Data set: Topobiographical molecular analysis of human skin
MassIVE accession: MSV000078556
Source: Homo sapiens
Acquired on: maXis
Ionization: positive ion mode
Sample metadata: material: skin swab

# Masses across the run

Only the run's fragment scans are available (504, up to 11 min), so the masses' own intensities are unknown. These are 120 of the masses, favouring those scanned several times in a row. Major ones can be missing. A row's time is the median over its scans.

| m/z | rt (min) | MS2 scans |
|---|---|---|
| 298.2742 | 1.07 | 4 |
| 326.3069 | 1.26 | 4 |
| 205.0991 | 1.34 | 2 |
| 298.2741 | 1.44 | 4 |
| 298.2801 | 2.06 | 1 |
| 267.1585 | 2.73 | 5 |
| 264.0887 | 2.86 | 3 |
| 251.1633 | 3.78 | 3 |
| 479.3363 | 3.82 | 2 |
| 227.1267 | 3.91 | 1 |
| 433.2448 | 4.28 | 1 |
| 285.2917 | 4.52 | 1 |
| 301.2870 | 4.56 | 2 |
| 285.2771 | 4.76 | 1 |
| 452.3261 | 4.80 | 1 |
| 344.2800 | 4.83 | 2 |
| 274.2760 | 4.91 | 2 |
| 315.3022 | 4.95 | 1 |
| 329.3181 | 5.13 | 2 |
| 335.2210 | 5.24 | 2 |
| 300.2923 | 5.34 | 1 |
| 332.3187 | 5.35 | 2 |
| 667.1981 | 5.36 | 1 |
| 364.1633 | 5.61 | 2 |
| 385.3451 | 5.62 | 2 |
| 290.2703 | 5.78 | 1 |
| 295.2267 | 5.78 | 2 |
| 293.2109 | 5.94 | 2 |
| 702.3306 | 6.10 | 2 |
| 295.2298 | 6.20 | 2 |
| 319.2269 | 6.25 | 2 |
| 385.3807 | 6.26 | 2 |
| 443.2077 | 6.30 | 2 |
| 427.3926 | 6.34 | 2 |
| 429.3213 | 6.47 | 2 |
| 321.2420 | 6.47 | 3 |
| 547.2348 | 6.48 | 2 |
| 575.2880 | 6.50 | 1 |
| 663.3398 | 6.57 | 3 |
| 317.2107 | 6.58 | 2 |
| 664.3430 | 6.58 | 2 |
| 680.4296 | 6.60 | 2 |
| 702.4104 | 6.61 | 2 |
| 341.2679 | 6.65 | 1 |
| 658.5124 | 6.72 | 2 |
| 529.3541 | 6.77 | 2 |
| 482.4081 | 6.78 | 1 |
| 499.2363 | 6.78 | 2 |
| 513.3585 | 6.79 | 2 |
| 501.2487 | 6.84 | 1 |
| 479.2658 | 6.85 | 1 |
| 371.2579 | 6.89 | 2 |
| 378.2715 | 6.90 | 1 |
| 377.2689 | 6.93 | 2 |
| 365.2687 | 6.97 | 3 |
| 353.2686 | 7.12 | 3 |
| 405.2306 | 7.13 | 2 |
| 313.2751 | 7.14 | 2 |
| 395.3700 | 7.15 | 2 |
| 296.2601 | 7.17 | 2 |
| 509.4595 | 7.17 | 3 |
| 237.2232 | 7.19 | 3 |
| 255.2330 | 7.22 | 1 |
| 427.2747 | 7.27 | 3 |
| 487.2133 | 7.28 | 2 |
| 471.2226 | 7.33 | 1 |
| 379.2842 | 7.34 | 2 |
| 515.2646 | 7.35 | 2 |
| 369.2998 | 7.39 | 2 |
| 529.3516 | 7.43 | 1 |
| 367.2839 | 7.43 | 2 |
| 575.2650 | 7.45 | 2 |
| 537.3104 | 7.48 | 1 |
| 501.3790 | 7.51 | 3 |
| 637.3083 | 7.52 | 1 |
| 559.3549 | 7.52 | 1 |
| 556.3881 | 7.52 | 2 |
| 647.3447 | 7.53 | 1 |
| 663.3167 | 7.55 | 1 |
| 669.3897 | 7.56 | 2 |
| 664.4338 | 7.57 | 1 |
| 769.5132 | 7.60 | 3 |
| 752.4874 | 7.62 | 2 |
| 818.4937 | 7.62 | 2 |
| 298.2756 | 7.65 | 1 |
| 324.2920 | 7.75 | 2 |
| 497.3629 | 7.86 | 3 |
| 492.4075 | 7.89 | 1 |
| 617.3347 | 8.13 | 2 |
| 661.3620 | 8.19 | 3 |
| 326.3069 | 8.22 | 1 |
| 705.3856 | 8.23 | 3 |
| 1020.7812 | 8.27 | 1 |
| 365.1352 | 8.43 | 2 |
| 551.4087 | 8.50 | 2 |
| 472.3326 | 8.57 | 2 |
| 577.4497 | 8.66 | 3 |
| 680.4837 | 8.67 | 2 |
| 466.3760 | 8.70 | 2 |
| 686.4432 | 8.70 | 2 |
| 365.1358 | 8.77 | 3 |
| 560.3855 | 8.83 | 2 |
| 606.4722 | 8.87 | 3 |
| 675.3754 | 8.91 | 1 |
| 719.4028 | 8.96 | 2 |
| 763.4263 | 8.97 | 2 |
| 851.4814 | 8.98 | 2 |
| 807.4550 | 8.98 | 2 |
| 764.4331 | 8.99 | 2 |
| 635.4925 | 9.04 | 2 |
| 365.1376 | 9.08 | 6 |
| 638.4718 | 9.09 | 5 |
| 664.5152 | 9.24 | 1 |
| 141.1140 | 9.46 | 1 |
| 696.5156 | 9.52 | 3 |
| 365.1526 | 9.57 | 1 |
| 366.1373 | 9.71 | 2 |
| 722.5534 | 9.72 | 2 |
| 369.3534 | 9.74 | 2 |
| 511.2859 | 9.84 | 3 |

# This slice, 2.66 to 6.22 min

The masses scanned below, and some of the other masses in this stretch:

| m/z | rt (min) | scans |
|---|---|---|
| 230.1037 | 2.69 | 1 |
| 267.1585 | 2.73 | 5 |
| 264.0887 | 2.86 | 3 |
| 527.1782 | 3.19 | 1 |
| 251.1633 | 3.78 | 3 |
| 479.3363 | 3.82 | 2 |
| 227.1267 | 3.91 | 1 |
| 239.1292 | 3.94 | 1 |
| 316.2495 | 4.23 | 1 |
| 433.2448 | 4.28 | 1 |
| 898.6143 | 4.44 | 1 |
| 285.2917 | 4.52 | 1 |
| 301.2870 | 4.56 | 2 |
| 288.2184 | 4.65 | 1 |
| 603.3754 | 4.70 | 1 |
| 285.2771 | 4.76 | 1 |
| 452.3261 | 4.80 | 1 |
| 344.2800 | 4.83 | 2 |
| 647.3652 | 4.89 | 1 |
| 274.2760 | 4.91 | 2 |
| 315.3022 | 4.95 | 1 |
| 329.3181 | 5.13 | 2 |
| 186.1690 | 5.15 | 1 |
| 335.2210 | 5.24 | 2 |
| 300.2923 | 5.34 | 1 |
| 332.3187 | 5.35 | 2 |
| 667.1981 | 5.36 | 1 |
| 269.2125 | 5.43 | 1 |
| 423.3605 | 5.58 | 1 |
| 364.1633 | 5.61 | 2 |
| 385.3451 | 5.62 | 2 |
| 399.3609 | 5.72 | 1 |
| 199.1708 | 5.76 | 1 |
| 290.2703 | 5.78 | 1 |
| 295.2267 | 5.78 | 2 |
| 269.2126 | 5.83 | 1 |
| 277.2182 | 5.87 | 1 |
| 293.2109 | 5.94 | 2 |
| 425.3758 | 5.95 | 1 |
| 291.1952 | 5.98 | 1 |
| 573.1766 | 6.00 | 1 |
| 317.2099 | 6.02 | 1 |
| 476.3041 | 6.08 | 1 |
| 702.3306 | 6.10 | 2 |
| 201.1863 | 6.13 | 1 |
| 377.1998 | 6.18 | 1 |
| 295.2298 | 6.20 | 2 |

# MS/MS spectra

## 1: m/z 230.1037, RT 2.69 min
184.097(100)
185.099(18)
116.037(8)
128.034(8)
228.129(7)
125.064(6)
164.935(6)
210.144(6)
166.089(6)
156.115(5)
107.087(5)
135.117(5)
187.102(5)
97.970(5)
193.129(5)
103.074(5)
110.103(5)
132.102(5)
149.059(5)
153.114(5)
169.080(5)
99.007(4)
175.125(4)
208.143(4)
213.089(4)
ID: Assigned ions: 184.097 C9H14NO3+, 128.034 C5H6NO3+. Ion formula probably C10H16NO5+. Estimated probability 0.58.

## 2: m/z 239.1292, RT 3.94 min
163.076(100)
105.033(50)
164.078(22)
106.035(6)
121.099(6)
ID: C13H19O4+; most likely C13H18O4 as [M+H]+. No structure assigned. Estimated probability 0.95. Class: Benzene and substituted derivatives.

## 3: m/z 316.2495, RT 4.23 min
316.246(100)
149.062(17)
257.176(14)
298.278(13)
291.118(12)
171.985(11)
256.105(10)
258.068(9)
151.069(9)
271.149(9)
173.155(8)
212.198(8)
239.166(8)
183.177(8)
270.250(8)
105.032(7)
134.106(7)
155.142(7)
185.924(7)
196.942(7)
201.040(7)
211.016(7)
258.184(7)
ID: Ion formula probably C17H34NO4+. A better scan would help confirm this.

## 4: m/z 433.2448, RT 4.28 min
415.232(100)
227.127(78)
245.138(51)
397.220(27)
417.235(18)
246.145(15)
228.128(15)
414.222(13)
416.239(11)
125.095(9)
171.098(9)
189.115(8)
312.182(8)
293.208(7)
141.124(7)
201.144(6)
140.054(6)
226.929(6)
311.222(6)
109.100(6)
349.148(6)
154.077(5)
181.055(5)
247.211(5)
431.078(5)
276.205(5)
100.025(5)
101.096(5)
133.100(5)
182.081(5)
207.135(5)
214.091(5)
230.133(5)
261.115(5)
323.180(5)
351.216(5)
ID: Ion formula probably C21H37O9+.

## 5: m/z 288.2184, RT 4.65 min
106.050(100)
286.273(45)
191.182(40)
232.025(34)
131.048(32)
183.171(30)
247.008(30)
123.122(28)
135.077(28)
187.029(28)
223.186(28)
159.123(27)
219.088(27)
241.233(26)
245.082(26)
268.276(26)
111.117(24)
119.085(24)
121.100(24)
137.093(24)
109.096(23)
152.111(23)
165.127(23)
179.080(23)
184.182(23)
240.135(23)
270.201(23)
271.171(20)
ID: Ion formula probably C15H30NO4+.

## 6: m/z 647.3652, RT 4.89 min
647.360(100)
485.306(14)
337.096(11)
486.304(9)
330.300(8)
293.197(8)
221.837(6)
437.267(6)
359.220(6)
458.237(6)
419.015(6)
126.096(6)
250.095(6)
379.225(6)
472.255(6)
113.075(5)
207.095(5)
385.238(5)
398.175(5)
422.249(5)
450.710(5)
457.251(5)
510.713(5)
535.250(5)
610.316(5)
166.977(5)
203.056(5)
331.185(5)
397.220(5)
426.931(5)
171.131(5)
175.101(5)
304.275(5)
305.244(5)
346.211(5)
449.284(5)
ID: Ion formula probably C30H56NaO13+. Another ion of the same compound would help confirm this.

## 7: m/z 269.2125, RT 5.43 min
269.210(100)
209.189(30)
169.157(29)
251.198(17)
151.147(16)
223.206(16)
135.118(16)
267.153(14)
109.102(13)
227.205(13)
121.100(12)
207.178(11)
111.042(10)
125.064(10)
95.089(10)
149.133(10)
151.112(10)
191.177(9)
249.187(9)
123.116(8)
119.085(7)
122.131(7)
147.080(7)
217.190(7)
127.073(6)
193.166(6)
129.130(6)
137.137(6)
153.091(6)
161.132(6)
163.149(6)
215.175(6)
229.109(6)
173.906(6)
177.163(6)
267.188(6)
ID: Fragment formulas: 251.198 C16H27O2+, 223.206 C15H27O+, 209.189 C14H25O+, 169.157 C11H21O+, 151.147 C11H19+, 109.102 C8H13+. The ion is C16H29O3+. Estimated probability 0.91.

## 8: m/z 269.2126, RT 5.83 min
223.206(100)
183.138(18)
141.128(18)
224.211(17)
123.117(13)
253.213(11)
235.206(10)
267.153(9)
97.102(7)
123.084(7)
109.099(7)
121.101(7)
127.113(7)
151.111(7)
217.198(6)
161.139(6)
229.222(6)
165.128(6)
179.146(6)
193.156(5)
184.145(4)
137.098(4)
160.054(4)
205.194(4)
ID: Ion formula probably C16H29O3+. Estimated probability 0.82.

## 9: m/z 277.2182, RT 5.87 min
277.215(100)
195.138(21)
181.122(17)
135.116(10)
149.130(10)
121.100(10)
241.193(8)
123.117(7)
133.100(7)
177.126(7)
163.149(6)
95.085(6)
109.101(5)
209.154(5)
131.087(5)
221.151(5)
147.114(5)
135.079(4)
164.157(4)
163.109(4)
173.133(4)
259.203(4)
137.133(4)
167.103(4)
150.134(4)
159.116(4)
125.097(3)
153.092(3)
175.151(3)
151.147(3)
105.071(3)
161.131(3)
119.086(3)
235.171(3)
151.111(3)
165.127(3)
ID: Ion formula probably C18H29O2+. Estimated probability 0.80.

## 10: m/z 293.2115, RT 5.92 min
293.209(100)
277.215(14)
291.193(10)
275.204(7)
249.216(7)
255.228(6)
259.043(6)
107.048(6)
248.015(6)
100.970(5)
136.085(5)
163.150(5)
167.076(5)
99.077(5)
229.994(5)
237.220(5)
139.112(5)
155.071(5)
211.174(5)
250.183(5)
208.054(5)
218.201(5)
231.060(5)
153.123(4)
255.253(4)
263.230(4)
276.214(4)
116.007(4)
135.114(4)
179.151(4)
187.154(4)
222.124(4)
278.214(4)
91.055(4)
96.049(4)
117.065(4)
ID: Ion formula probably C18H29O3+. A better scan would help confirm this.

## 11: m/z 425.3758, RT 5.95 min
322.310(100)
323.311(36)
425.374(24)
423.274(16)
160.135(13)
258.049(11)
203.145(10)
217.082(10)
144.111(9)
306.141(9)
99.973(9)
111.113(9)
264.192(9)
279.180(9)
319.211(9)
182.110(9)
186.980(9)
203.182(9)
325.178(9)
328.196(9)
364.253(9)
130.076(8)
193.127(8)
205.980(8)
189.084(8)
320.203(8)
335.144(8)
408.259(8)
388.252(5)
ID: Tentatively CCCCCCCCC=CCCCCCCCC(=O)NCCC[N+](C)(C)CC(=O)[O-] or a related isomer (C25H48N2O3, [M+H]+). A better scan would help confirm this. Estimated probability 0.59.

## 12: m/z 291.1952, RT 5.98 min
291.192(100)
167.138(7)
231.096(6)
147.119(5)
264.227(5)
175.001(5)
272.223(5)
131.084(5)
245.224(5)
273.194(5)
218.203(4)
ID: Ion formula probably C16H28NaO3+. Another ion of the same compound would help confirm this.

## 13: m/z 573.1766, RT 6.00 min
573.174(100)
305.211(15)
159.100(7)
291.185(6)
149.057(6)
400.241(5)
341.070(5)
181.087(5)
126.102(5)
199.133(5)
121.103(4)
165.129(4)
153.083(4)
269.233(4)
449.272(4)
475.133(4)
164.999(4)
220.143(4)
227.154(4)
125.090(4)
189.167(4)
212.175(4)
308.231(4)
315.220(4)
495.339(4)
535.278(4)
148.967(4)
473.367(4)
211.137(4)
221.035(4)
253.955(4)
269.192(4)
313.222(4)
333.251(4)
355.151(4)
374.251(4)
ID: Ion formula probably C30H30NaO10+. Another ion of the same compound would help confirm this.

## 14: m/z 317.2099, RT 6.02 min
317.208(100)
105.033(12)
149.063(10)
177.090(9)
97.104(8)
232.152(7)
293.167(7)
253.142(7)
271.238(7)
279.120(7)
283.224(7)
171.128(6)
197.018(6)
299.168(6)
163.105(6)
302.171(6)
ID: Ion formula probably C20H29O3+. A better scan would help confirm this.

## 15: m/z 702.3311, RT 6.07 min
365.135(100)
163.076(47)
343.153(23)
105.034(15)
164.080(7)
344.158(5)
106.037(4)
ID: Tentatively Di(propylene glycol) dibenzoate, CC(COCC(C)OC(=O)c1ccccc1)OC(=O)c1ccccc1 or a related isomer (C20H22O5, [2M+NH4]+). Another ion of the same compound would help confirm this. Estimated probability 0.62.

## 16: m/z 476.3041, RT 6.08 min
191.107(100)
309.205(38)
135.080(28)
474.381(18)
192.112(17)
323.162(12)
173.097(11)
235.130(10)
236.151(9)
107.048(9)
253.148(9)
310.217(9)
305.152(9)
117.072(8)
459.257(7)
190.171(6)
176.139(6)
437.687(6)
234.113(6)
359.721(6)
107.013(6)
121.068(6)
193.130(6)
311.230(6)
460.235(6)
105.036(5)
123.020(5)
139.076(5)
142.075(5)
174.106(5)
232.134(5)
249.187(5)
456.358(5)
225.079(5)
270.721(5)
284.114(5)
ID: Assigned product ions: 309.205 C18H29O4+, 235.130 C14H19O3+, 191.107 C12H15O2+, 173.097 C12H13O+, 135.080 C9H11O+, 107.048 C7H7O+. Ion formula probably C27H42NO6+. Estimated probability 0.58.
Structure candidates for C27H38O6 [M+NH4]+, most likely first: CCCCOCCOCC(O)COc1ccc(C(C)(C)c2ccc(OCC3CO3)cc2)cc1 32%; other 68%

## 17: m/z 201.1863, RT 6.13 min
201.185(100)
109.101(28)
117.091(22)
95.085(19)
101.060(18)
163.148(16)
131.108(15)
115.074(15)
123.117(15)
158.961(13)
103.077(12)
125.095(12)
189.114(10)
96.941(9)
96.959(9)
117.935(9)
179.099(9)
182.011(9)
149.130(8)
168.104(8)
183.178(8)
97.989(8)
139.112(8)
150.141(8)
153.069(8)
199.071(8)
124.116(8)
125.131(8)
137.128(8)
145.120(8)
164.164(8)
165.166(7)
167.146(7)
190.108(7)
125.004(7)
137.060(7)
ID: Ion formula probably C12H25O2+.

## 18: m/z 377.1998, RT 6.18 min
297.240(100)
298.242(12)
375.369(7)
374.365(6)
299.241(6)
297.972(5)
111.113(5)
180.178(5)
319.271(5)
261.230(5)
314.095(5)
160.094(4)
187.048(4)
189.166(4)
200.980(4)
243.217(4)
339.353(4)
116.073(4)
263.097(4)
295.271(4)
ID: C16H34NaO6S+; most likely C16H34O6S as [M+Na]+. No structure assigned. A better scan would help confirm this. Estimated probability 0.82.
Structure candidates for C16H34O6S [M+Na]+, most likely first: 2-(2-dodecoxyethoxy)ethyl hydrogen sulfate, CCCCCCCCCCCCOCCOCCOS(=O)(=O)O 38%; other 62%

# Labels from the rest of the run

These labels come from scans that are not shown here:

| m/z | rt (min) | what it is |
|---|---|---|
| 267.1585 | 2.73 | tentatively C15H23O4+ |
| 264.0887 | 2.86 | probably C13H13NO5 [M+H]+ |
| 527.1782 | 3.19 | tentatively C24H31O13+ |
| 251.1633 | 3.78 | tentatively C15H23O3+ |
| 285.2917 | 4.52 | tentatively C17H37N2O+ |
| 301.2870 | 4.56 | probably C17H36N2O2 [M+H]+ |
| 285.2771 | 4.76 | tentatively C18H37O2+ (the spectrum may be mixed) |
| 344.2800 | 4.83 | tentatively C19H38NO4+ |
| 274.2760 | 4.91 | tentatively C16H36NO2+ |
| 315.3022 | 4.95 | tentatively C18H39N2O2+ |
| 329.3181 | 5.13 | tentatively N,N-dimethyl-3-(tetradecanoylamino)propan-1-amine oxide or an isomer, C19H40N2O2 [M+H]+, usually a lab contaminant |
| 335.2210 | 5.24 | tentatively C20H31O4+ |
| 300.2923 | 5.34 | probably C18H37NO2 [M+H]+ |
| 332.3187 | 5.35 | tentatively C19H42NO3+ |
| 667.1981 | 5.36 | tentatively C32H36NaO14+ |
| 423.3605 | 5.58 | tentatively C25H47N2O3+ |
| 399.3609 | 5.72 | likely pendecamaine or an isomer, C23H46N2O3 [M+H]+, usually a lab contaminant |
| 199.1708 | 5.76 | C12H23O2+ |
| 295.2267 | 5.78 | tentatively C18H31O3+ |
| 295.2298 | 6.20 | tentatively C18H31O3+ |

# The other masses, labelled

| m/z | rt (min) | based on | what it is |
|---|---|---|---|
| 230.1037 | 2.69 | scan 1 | tentatively C10H16NO5+ |
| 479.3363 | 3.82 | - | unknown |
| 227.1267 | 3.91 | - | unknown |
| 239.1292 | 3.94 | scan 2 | probably C13H18O4 [M+H]+ |
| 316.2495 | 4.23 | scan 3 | tentatively C17H34NO4+ |
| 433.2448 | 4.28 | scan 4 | tentatively C21H37O9+ |
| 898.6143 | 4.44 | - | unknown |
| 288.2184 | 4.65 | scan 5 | tentatively C15H30NO4+ |
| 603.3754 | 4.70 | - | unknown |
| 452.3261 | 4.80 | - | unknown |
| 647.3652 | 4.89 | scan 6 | tentatively C30H56NaO13+ |
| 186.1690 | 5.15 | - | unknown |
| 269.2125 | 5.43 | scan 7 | C16H29O3+ |
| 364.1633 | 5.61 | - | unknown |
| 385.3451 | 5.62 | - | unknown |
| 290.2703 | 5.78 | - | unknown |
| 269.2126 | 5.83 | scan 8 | tentatively C16H29O3+ |
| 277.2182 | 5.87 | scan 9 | tentatively C18H29O2+ |
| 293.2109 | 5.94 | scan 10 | tentatively C18H29O3+ |
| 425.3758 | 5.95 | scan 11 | tentatively CCCCCCCCC=CCCCCCCCC(=O)NCCC[N+](C)(C)CC(=O)[O-] or an isomer, C25H48N2O3 [M+H]+, usually a lab contaminant |
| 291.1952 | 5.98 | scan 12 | tentatively C16H28NaO3+ |
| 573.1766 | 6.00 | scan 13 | tentatively C30H30NaO10+ |
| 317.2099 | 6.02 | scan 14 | tentatively C20H29O3+ |
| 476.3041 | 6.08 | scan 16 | tentatively C27H42NO6+ |
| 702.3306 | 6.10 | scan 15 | tentatively Di(propylene glycol) dibenzoate or an isomer, C20H22O5 [2M+NH4]+, usually a lab contaminant |
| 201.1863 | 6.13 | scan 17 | tentatively C12H25O2+ |
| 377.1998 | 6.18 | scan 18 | probably C16H34O6S [M+Na]+ |